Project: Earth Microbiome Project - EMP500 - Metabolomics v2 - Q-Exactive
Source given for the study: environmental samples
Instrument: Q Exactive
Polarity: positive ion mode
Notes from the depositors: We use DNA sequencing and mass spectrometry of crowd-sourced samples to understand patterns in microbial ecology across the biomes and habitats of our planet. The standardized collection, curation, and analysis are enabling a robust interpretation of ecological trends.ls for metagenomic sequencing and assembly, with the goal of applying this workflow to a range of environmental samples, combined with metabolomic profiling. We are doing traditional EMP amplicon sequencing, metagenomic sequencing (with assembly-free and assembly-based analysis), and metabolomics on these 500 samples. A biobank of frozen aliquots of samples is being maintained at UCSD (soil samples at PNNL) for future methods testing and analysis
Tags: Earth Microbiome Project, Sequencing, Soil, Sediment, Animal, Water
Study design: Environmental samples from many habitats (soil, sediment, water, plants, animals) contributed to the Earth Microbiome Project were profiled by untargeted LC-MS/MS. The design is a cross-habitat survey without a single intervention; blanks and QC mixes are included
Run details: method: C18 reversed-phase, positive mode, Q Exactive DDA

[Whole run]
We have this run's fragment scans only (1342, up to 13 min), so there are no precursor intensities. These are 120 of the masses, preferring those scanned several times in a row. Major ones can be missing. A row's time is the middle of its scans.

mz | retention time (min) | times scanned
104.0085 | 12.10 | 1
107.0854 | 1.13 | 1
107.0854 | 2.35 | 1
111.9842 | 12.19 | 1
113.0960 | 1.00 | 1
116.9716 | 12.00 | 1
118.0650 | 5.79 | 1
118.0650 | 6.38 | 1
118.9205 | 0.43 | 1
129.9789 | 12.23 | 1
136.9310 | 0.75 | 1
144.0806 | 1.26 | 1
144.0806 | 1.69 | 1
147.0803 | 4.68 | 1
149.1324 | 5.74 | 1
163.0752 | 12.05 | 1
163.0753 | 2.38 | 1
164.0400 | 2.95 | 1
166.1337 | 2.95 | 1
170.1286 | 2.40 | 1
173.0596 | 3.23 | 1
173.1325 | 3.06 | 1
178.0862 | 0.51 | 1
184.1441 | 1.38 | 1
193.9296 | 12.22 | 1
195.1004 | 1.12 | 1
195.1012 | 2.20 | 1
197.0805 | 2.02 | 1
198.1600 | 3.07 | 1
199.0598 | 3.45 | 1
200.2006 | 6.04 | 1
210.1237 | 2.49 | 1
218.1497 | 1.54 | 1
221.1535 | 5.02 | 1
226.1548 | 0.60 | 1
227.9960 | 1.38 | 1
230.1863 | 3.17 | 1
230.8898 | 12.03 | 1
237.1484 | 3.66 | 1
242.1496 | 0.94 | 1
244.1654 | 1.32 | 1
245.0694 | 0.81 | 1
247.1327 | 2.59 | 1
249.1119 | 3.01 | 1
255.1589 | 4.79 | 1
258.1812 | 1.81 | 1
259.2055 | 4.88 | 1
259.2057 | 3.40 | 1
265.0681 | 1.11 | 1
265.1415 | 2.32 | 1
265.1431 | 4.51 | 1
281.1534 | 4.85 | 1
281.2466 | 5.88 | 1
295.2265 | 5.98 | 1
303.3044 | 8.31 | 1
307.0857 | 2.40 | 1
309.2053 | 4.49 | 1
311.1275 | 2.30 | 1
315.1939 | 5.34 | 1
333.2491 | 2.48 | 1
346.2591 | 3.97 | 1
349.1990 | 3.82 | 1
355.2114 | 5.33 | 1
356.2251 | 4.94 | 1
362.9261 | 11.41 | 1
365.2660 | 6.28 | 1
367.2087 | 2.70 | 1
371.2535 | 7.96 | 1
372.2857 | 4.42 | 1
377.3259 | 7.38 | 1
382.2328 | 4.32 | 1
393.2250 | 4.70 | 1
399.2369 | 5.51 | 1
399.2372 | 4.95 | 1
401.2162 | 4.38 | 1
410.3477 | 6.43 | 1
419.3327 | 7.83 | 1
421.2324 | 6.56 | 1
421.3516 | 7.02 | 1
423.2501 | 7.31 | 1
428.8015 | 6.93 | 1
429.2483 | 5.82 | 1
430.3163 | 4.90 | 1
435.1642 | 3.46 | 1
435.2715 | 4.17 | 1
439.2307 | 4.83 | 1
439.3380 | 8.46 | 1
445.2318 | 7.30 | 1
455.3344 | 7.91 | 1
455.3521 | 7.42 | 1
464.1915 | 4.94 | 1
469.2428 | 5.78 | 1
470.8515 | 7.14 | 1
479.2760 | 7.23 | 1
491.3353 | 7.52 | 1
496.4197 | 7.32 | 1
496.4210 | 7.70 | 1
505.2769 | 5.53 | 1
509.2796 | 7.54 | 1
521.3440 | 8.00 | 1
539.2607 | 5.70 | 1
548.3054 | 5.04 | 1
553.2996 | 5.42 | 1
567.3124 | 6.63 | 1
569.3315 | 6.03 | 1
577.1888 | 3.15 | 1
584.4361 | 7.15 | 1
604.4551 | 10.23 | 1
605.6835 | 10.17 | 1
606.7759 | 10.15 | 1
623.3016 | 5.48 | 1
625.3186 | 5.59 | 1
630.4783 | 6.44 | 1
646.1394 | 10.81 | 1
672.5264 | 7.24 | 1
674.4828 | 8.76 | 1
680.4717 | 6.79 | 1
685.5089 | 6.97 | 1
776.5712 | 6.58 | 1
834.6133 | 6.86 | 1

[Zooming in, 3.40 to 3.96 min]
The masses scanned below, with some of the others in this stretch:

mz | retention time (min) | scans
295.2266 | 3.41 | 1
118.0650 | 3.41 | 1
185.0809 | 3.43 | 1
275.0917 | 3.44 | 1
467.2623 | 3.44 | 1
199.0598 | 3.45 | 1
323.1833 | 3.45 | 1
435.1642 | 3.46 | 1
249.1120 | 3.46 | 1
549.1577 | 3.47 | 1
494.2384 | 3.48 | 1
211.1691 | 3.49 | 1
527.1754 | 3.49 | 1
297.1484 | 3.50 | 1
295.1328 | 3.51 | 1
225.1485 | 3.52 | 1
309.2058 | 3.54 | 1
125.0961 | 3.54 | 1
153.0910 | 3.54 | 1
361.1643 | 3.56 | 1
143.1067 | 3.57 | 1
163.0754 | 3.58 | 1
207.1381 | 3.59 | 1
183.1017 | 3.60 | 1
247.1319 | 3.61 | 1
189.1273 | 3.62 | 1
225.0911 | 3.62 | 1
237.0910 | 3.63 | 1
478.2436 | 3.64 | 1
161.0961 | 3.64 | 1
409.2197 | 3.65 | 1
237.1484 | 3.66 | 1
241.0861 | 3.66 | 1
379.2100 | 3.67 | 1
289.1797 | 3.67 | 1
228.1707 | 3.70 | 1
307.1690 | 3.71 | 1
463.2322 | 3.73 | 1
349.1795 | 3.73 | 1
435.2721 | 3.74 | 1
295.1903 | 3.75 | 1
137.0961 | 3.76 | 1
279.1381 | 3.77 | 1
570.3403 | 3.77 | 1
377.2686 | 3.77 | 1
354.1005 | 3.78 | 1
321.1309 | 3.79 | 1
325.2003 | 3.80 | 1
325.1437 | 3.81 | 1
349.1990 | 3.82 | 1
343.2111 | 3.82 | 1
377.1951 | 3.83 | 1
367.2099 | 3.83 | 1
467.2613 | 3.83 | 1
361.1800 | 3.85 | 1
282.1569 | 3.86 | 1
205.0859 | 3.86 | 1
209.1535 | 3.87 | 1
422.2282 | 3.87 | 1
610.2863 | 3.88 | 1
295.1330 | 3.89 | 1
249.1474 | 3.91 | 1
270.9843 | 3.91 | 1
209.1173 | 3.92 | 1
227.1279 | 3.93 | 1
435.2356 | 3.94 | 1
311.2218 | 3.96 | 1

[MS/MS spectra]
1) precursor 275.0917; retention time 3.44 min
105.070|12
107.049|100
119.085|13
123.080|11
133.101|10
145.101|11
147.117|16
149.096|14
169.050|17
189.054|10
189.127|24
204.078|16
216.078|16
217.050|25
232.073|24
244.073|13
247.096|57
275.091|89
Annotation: Composition C15H15O5+; not identified further.
Peak formulas, by exact mass: 105.070 C8H9+ (loss of C7H6O5); 107.049 C7H7O+ (loss of C8H8O4); 119.085 C9H11+ (loss of C6H4O5); 123.080 C8H11O+ (loss of C7H4O4); 145.101 C11H13+ (loss of C4H2O5); 169.050 C8H9O4+ (loss of C7H6O); 189.054 C11H9O3+ (loss of C4H6O2); 204.078 C12H12O3+•; 216.078 C13H12O3+•; 217.050 C12H9O4+ (loss of C3H6O); 232.073 C13H12O4+•; 244.073 C14H12O4+•; 247.096 C14H15O4+ (loss of CO); 275.091 C15H15O5+ precursor

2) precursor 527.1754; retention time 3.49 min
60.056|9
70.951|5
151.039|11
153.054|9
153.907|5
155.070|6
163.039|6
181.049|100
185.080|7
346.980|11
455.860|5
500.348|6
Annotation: Composition C24H31O13+; not identified further.
Possible structures for C24H30O13 [M+H]+ (probability): COc1cc(C(=O)OCC2OC(Oc3cc(OC)c(OC)c(OC)c3)C(O)C(O)C2O)cc(OC)c1O: 0.16; something else: 0.84
Peak formulas, by exact mass: 151.039 C8H7O3+; 153.054 C8H9O3+; 155.070 C8H11O3+; 163.039 C9H7O3+; 181.049 C9H9O4+; 185.080 C9H13O4+

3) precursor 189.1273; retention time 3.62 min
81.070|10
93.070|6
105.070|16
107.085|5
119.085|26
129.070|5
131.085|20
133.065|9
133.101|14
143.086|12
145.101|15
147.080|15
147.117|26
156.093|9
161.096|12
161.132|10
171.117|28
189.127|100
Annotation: Composition C13H17O+; not identified further.
Peak formulas, by exact mass: 81.070 C6H9+ (loss of C7H8O); 93.070 C7H9+ (loss of C6H8O); 105.070 C8H9+ (loss of C5H8O); 107.085 C8H11+ (loss of C5H6O); 119.085 C9H11+ (loss of C4H6O); 129.070 C10H9+ (loss of C3H8O); 131.085 C10H11+ (loss of C3H6O); 133.065 C9H9O+ (loss of C4H8); 133.101 C10H13+ (loss of C3H4O); 143.086 C11H11+ (loss of C2H6O); 145.101 C11H13+ (loss of C2H4O); 147.080 C10H11O+ (loss of C3H6); 147.117 C11H15+ (loss of C2H2O); 156.093 C12H12+•; 161.096 C11H13O+ (loss of C2H4); 161.132 C12H17+ (loss of CO); 171.117 C13H15+ (loss of H2O); 189.127 C13H17O+ precursor

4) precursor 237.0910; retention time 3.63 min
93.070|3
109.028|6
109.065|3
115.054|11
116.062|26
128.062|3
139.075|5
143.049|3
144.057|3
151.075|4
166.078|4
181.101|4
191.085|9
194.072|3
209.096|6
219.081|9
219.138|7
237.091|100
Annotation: Composition C16H13O2+; not identified further. Possibly formed in the source.
Peak formulas, by exact mass: 109.028 C6H5O2+ (loss of C10H8); 115.054 C9H7+ (loss of C7H6O2); 116.062 C9H8+•; 128.062 C10H8+•; 143.049 C10H7O+ (loss of C6H6O); 144.057 C10H8O+•; 166.078 C13H10+•; 181.101 C14H13+ (loss of C2O2); 191.085 C15H11+ (loss of CH2O2); 194.072 C14H10O+•; 209.096 C15H13O+ (loss of CO); 219.081 C16H11O+ (loss of H2O); 237.091 C16H13O2+ precursor

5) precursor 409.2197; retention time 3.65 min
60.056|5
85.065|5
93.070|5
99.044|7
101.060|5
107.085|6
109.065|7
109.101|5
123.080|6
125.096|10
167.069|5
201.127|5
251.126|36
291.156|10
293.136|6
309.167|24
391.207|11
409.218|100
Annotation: C20H34NaO7+; most likely C20H34O7 as [M+Na]+. No structure assigned.
Possible structures for C20H34O7 [M+Na]+ (probability): oleandolide, CC1CC2(CO2)C(=O)C(C)C(O)C(C)C(C)OC(=O)C(C)C(O)C(C)C1O: 0.12; CCC1OC(=O)C(C)C(O)C(C)C(O)C(C)=CC(C)C(=O)CC(O)C1(C)O: 0.03; something else: 0.85
Peak formulas, by exact mass: 85.065 C5H9O+; 93.070 C7H9+; 99.044 C5H7O2+; 101.060 C5H9O2+; 107.085 C8H11+; 109.065 C7H9O+; 109.101 C8H13+; 123.080 C8H11O+; 125.096 C8H13O+; 167.069 C7H12NaO3+; 201.127 C14H17O+; 251.126 C12H20NaO4+ (loss of C8H14O3); 291.156 C15H24NaO4+ (loss of C5H10O3); 293.136 C14H22NaO5+ (loss of C6H12O2); 309.167 C15H26NaO5+ (loss of C5H8O2); 391.207 C20H32NaO6+ (loss of H2O); 409.218 C20H34NaO7+ precursor

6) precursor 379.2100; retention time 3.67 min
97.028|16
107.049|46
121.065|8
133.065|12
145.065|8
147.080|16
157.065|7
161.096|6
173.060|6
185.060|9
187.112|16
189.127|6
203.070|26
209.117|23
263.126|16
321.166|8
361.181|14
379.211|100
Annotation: Best ion formula, uncertain: C21H31O6+. A better scan would help confirm this.
Peak formulas, by exact mass: 97.028 C5H5O2+; 107.049 C7H7O+; 121.065 C8H9O+; 133.065 C9H9O+; 145.065 C10H9O+; 147.080 C10H11O+; 157.065 C11H9O+; 161.096 C11H13O+; 173.060 C11H9O2+; 185.060 C12H9O2+; 187.112 C13H15O+ (loss of C8H16O5); 189.127 C13H17O+ (loss of C8H14O5); 203.070 C12H11O3+ (loss of C9H20O3); 209.117 C12H17O3+ (loss of C9H14O3); 379.211 C21H31O6+ precursor

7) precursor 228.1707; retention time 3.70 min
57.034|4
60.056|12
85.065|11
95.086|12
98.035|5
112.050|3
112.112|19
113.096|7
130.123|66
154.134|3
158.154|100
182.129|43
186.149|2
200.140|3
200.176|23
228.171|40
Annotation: Best ion formula, uncertain: C11H22N3O2+. This ion alone may not settle the call.
Peak formulas, by exact mass: 57.034 C3H5O+ (loss of C8H17N3O); 85.065 C5H9O+ (loss of C6H13N3O); 95.086 C7H11+ (loss of C4H11N3O2); 98.035 C3H4N3O+ (loss of C8H18O); 112.112 C7H14N+ (loss of C4H8N2O2); 113.096 C7H13O+ (loss of C4H9N3O); 130.123 C7H16NO+ (loss of C4H6N2O); 158.154 C9H20NO+ (loss of C2H2N2O); 182.129 C9H16N3O+ (loss of C2H6O); 200.176 C10H22N3O+ (loss of CO); 228.171 C11H22N3O2+ precursor

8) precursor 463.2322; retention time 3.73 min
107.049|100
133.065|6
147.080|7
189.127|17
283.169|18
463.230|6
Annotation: [M+H]+ of C25H34O8. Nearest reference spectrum 2-[1,7-bis(4-hydroxyphenyl)heptan-3-yloxy]-6-(hydroxymethyl)oxane-3,4,5-triol, OCC1OC(OC(CCCCc2ccc(O)cc2)CCc2ccc(O)cc2)C(O)C(O)C1O; the fit is partial, so an isomer is as likely.
Peak formulas, by exact mass: 107.049 C7H7O+; 133.065 C9H9O+; 147.080 C10H11O+; 189.127 C13H17O+; 283.169 C19H23O2+ (loss of C6H12O6); 463.230 C25H35O8+ precursor

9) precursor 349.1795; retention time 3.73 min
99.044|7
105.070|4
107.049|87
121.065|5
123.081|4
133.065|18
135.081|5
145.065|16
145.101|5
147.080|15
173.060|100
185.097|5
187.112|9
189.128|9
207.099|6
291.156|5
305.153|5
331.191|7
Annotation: Best ion formula, uncertain: C23H25O3+.
Peak formulas, by exact mass: 99.044 C5H7O2+; 105.070 C8H9+; 107.049 C7H7O+; 121.065 C8H9O+; 123.081 C8H11O+; 133.065 C9H9O+; 135.081 C9H11O+; 145.065 C10H9O+; 145.101 C11H13+; 147.080 C10H11O+; 173.060 C11H9O2+ (loss of C12H16O); 185.097 C13H13O+ (loss of C10H12O2); 187.112 C13H15O+ (loss of C10H10O2); 189.128 C13H17O+ (loss of C10H8O2); 305.153 C21H21O2+ (loss of C2H4O)

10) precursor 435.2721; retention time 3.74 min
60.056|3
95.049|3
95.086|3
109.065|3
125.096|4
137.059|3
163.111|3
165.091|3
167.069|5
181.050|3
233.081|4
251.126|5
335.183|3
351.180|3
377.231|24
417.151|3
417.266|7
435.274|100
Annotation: Fragments with one fitting formula: 163.111 C11H15O+, 125.096 C8H13O+, 109.065 C7H9O+, 95.086 C7H11+, 95.049 C6H7O+. Formula: undetermined. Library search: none.

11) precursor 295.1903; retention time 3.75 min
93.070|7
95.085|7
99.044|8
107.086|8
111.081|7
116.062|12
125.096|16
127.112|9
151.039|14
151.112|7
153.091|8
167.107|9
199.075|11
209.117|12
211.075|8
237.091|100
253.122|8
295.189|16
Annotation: C17H27O4+; most likely C17H26O4 as [M+H]+. No structure assigned. Much of the strong signal is not assigned to this ion.

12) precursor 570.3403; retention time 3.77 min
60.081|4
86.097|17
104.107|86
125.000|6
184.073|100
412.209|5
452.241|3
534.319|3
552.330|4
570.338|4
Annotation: Tentatively the lipid LPC 18:1;O3 (C26H52NO10P, [M+H]+).
Peak formulas, by exact mass: 60.081 C3H10N+; 86.097 C5H12N+; 104.107 C5H14NO+; 125.000 C2H6O4P+; 184.073 C5H15NO4P+; 412.209 C17H35NO8P+ (loss of C9H18O2); 570.338 C26H53NO10P+ precursor

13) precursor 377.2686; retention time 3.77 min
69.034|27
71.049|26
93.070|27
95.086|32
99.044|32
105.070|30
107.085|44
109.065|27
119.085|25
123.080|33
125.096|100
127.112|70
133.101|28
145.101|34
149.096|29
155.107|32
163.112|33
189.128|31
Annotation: C23H37O4+; most likely C23H36O4 as [M+H]+. No structure assigned. A better scan would help confirm this.
Peak formulas, by exact mass: 69.034 C4H5O+; 71.049 C4H7O+; 93.070 C7H9+; 95.086 C7H11+; 99.044 C5H7O2+; 105.070 C8H9+; 107.085 C8H11+; 109.065 C7H9O+; 119.085 C9H11+; 123.080 C8H11O+; 125.096 C8H13O+; 127.112 C8H15O+; 133.101 C10H13+; 145.101 C11H13+; 149.096 C10H13O+; 155.107 C9H15O2+; 163.112 C11H15O+; 189.128 C13H17O+ (loss of C10H20O3)

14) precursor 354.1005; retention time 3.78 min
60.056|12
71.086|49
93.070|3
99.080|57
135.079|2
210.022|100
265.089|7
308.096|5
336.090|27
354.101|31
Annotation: Neutral losses: H2O to 336.090. Ranked ion formulas (unconfirmed): C16H20NO6S+, score 0.57. The first would be C16H19NO6S as [M+H]+. Assuming C16H20NO6S+: assigned ions: 336.090 C16H18NO5S+, 308.096 C15H18NO4S+, 265.089 C14H17O3S+, 210.022 C9H8NO3S+, 99.080 C6H11O+, 71.086 C5H11+. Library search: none.

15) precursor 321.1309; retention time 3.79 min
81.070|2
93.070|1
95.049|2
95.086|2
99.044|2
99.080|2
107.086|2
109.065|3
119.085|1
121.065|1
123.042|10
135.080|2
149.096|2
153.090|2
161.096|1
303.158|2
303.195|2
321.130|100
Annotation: C15H22NaO6+; most likely C15H22O6 as [M+Na]+. No structure assigned.
Peak formulas, by exact mass: 81.070 C6H9+; 93.070 C7H9+; 95.049 C6H7O+; 95.086 C7H11+; 99.044 C5H7O2+; 99.080 C6H11O+; 107.086 C8H11+; 109.065 C7H9O+; 119.085 C9H11+; 121.065 C8H9O+; 123.042 C5H8NaO2+ (loss of C10H14O4); 135.080 C9H11O+ (loss of C6H11NaO5); 149.096 C10H13O+ (loss of C5H9NaO5); 153.090 C9H13O2+ (loss of C6H9NaO4); 161.096 C11H13O+ (loss of C4H9NaO5); 321.130 C15H22NaO6+ precursor

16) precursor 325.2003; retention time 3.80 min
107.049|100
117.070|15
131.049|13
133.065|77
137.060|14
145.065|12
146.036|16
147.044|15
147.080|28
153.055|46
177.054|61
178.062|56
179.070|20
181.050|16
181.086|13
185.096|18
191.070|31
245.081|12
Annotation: Best ion formula, uncertain: C18H29O5+.
Peak formulas, by exact mass: 107.049 C7H7O+; 117.070 C9H9+; 131.049 C9H7O+; 133.065 C9H9O+ (loss of C9H20O4); 137.060 C8H9O2+ (loss of C10H20O3); 145.065 C10H9O+; 146.036 C9H6O2+•; 147.044 C9H7O2+; 147.080 C10H11O+ (loss of C8H18O4); 153.055 C8H9O3+ (loss of C10H20O2); 177.054 C10H9O3+; 178.062 C10H10O3+•; 179.070 C10H11O3+ (loss of C8H18O2); 181.050 C9H9O4+ (loss of C9H20O); 181.086 C10H13O3+ (loss of C8H16O2)

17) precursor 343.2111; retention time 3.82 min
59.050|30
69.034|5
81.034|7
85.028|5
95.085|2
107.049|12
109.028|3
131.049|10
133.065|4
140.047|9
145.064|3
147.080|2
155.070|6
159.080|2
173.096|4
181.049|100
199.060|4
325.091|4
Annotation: Best ion formula, uncertain: C18H31O6+. This ion alone may not settle the call.
Peak formulas, by exact mass: 59.050 C3H7O+; 69.034 C4H5O+; 81.034 C5H5O+; 85.028 C4H5O2+; 107.049 C7H7O+; 131.049 C9H7O+; 155.070 C8H11O3+ (loss of C10H20O3); 181.049 C9H9O4+; 199.060 C9H11O5+ (loss of C9H20O)

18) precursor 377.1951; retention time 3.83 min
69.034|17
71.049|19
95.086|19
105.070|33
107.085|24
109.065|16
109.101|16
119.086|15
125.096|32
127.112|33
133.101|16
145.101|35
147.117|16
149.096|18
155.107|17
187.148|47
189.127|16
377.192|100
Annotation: Ranked ion formulas (unconfirmed): C21H29O6+, score 0.81. Assuming C21H29O6+: peaks explained: 189.127 C13H17O+, 187.148 C14H19+, 155.107 C9H15O2+, 149.096 C10H13O+, 147.117 C11H15+, 145.101 C11H13+, 133.101 C10H13+, 127.112 C8H15O+, 125.096 C8H13O+, 119.086 C9H11+, 109.101 C8H13+, 109.065 C7H9O+, 107.085 C8H11+, 105.070 C8H9+, 95.086 C7H11+, 71.049 C4H7O+, 69.034 C4H5O+. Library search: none.

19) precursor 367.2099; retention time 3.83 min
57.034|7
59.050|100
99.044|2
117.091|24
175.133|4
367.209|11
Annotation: Ranked ion formulas (unconfirmed): C20H31O6+, score 0.70. The first would be C20H30O6 as [M+H]+. Assuming C20H31O6+: assigned product ions: 175.133 C9H19O3+, 117.091 C6H13O2+, 59.050 C3H7O+, 57.034 C3H5O+. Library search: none.

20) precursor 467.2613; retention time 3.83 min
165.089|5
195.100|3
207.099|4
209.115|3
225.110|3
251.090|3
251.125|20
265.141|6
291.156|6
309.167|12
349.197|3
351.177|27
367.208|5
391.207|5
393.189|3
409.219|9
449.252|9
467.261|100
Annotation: C23H40NaO8+; most likely C23H40O8 as [M+Na]+. No structure assigned. A better scan would help confirm this.
Peak formulas, by exact mass: 165.089 C8H14NaO2+; 207.099 C10H16NaO3+; 209.115 C10H18NaO3+; 225.110 C10H18NaO4+; 251.125 C12H20NaO4+; 265.141 C13H22NaO4+; 291.156 C15H24NaO4+ (loss of C8H16O4); 309.167 C15H26NaO5+ (loss of C8H14O3); 349.197 C18H30NaO5+ (loss of C5H10O3); 351.177 C17H28NaO6+ (loss of C6H12O2); 367.208 C18H32NaO6+ (loss of C5H8O2); 393.189 C19H30NaO7+ (loss of C4H10O); 409.219 C20H34NaO7+ (loss of C3H6O); 449.252 C23H38NaO7+ (loss of H2O); 467.261 C23H40NaO8+ precursor

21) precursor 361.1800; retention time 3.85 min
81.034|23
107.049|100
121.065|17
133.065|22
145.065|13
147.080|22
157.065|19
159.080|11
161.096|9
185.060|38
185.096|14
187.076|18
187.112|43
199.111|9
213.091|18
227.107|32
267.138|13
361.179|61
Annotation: Formula only (level 4): ion C24H25O3+; adduct uncertain.
Peak formulas, by exact mass: 81.034 C5H5O+; 107.049 C7H7O+; 121.065 C8H9O+; 133.065 C9H9O+; 145.065 C10H9O+; 147.080 C10H11O+; 157.065 C11H9O+; 159.080 C11H11O+; 161.096 C11H13O+; 185.060 C12H9O2+ (loss of C12H16O); 185.096 C13H13O+ (loss of C11H12O2); 187.076 C12H11O2+ (loss of C12H14O); 187.112 C13H15O+ (loss of C11H10O2); 199.111 C14H15O+ (loss of C10H10O2); 213.091 C14H13O2+ (loss of C10H12O); 227.107 C15H15O2+ (loss of C9H10O); 267.138 C18H19O2+ (loss of C6H6O); 361.179 C24H25O3+ precursor

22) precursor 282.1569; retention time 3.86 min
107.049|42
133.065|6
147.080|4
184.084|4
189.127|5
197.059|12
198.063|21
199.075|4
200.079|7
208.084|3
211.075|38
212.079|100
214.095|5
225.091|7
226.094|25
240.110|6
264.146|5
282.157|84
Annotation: Likely metal adduct ion.

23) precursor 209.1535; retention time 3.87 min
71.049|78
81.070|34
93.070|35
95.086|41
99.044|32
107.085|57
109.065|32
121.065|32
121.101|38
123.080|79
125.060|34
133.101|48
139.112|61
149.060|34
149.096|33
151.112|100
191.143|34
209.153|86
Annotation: Composition C13H21O2+; not identified further.
Peak formulas, by exact mass: 71.049 C4H7O+ (loss of C9H14O); 81.070 C6H9+ (loss of C7H12O2); 93.070 C7H9+ (loss of C6H12O2); 95.086 C7H11+ (loss of C6H10O2); 99.044 C5H7O2+ (loss of C8H14); 107.085 C8H11+ (loss of C5H10O2); 109.065 C7H9O+ (loss of C6H12O); 121.065 C8H9O+ (loss of C5H12O); 121.101 C9H13+ (loss of C4H8O2); 123.080 C8H11O+ (loss of C5H10O); 125.060 C7H9O2+ (loss of C6H12); 133.101 C10H13+ (loss of C3H8O2); 139.112 C9H15O+ (loss of C4H6O); 149.096 C10H13O+ (loss of C3H8O); 151.112 C10H15O+ (loss of C3H6O); 191.143 C13H19O+ (loss of H2O); 209.153 C13H21O2+ precursor

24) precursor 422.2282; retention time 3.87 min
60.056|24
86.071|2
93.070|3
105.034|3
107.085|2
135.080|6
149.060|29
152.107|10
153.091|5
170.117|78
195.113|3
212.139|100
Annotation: Ranked ion formulas (unconfirmed): C21H32N3O6+, score 0.71. The first would be C21H31N3O6 as [M+H]+. Assuming C21H32N3O6+: assigned product ions: 212.139 C10H18N3O2+, 170.117 C9H16NO2+, 153.091 C9H13O2+, 152.107 C9H14NO+, 149.060 C9H9O2+, 135.080 C9H11O+. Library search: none.

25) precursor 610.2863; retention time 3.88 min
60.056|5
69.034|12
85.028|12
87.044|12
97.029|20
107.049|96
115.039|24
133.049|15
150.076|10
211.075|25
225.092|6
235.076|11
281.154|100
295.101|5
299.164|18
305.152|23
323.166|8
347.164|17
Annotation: Tentatively Aceroside III, OCC1(O)COC(OCC2OC(OC3CCCCc4ccc(O)c(c4)Oc4ccc(cc4)CC3)C(O)C(O)C2O)C1O or a related isomer (C30H40O12, [M+NH4]+).
Possible structures for C30H40O12 [M+NH4]+ (probability): Aceroside III, OCC1(O)COC(OCC2OC(OC3CCCCc4ccc(O)c(c4)Oc4ccc(cc4)CC3)C(O)C(O)C2O)C1O: 0.26; OCC1(O)COC(OCC2OC(OC3CCCCc4ccc(O)c(c4)Oc4cccc(c4)CC3)C(O)C(O)C2O)C1O: 0.07; something else: 0.67
Peak formulas, by exact mass: 69.034 C4H5O+; 85.028 C4H5O2+; 87.044 C4H7O2+; 97.029 C5H5O2+; 107.049 C7H7O+; 115.039 C5H7O3+; 133.049 C5H9O4+; 150.076 C5H12NO4+; 211.075 C14H11O2+; 225.092 C15H13O2+; 235.076 C16H11O2+; 281.154 C19H21O2+; 295.101 C11H19O9+; 299.164 C19H23O3+; 305.152 C21H21O2+

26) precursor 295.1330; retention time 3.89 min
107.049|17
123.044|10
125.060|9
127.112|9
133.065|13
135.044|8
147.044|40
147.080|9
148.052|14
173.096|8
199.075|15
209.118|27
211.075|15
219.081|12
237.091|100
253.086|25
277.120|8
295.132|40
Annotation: Composition C19H19O3+; not identified further.
Peak formulas, by exact mass: 107.049 C7H7O+ (loss of C12H12O2); 123.044 C7H7O2+ (loss of C12H12O); 125.060 C7H9O2+ (loss of C12H10O); 133.065 C9H9O+ (loss of C10H10O2); 135.044 C8H7O2+ (loss of C11H12O); 147.044 C9H7O2+ (loss of C10H12O); 147.080 C10H11O+ (loss of C9H8O2); 148.052 C9H8O2+•; 173.096 C12H13O+ (loss of C7H6O2); 199.075 C13H11O2+ (loss of C6H8O); 211.075 C14H11O2+ (loss of C5H8O); 219.081 C16H11O+ (loss of C3H8O2); 237.091 C16H13O2+ (loss of C3H6O); 253.086 C16H13O3+ (loss of C3H6); 295.132 C19H19O3+ precursor

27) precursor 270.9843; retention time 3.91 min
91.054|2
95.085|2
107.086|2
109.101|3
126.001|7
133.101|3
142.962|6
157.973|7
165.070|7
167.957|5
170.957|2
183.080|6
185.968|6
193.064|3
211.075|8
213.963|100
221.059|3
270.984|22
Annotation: Ranked ion formulas (unconfirmed): C9H7N2O4S2+, score 0.32. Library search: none.

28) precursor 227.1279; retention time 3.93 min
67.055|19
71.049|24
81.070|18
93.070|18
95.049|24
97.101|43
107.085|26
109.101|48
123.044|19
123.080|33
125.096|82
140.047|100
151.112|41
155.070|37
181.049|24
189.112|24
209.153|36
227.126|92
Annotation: C12H19O4+; most likely C12H18O4 as [M+H]+. No structure assigned.
Peak formulas, by exact mass: 67.055 C5H7+ (loss of C7H12O4); 71.049 C4H7O+ (loss of C8H12O3); 81.070 C6H9+ (loss of C6H10O4); 93.070 C7H9+ (loss of C5H10O4); 95.049 C6H7O+ (loss of C6H12O3); 97.101 C7H13+ (loss of C5H6O4); 107.085 C8H11+ (loss of C4H8O4); 109.101 C8H13+ (loss of C4H6O4); 123.044 C7H7O2+ (loss of C5H12O2); 123.080 C8H11O+ (loss of C4H8O3); 125.096 C8H13O+ (loss of C4H6O3); 140.047 C7H8O3+•; 151.112 C10H15O+ (loss of C2H4O3); 155.070 C8H11O3+ (loss of C4H8O); 189.112 C9H17O4+ (loss of C3H2); 227.126 C12H19O4+ precursor

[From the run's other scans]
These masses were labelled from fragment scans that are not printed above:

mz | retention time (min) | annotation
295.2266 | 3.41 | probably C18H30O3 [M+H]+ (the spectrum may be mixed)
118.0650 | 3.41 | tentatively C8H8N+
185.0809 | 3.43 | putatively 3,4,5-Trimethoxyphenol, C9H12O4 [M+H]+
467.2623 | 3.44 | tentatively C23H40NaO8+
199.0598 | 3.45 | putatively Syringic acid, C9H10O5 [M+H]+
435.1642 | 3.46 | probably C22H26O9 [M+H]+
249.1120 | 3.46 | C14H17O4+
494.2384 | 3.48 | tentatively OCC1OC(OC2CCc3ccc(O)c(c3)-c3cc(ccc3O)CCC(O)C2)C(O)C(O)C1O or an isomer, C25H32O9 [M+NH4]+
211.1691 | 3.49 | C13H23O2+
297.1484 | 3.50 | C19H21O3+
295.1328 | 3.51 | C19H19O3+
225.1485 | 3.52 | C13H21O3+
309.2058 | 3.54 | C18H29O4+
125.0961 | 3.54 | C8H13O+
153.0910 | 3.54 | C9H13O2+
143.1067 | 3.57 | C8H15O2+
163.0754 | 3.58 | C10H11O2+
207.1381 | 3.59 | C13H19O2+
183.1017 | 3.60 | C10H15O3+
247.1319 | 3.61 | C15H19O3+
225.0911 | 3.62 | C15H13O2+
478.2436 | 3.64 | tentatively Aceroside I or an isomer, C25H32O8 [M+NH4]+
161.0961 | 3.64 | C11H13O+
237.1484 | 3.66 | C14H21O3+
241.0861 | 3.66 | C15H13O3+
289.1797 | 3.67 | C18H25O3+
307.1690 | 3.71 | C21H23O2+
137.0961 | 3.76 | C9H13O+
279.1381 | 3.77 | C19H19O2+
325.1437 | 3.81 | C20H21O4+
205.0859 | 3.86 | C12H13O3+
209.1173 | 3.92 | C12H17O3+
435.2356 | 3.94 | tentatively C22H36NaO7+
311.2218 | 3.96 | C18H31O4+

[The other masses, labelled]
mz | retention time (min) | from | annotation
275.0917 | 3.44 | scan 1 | C15H15O5+
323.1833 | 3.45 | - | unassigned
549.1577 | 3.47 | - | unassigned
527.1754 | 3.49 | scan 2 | C24H31O13+
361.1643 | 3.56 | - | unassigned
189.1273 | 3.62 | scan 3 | C13H17O+
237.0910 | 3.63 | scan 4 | C16H13O2+
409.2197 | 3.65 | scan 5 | probably C20H34O7 [M+Na]+
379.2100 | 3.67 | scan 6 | tentatively C21H31O6+
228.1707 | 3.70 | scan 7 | tentatively C11H22N3O2+
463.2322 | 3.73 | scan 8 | tentatively 2-[1,7-bis(4-hydroxyphenyl)heptan-3-yloxy]-6-(hydroxymethyl)oxane-3,4,5-triol or an isomer, C25H34O8 [M+H]+
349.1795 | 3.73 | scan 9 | tentatively C23H25O3+
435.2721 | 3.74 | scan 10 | unassigned
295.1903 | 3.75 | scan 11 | probably C17H26O4 [M+H]+ (the spectrum may be mixed)
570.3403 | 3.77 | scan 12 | tentatively LPC 18:1;O3, C26H52NO10P [M+H]+
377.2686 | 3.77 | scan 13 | probably C23H36O4 [M+H]+
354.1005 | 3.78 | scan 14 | unassigned
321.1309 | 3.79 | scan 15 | probably C15H22O6 [M+Na]+
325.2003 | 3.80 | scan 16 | tentatively C18H29O5+
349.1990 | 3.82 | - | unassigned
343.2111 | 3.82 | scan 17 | tentatively C18H31O6+
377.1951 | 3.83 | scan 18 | unassigned
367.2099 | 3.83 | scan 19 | unassigned
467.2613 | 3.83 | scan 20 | probably C23H40O8 [M+Na]+
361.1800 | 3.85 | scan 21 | C24H25O3+
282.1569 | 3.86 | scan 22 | probably a metal adduct ion
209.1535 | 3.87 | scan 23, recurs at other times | C13H21O2+ (perhaps background, or a peak's tail)
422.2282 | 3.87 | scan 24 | unassigned
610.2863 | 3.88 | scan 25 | tentatively Aceroside III or an isomer, C30H40O12 [M+NH4]+
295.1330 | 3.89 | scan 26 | C19H19O3+
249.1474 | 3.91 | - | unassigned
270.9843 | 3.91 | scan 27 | unassigned
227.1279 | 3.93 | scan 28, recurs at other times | probably C12H18O4 [M+H]+ (perhaps background, or a peak's tail)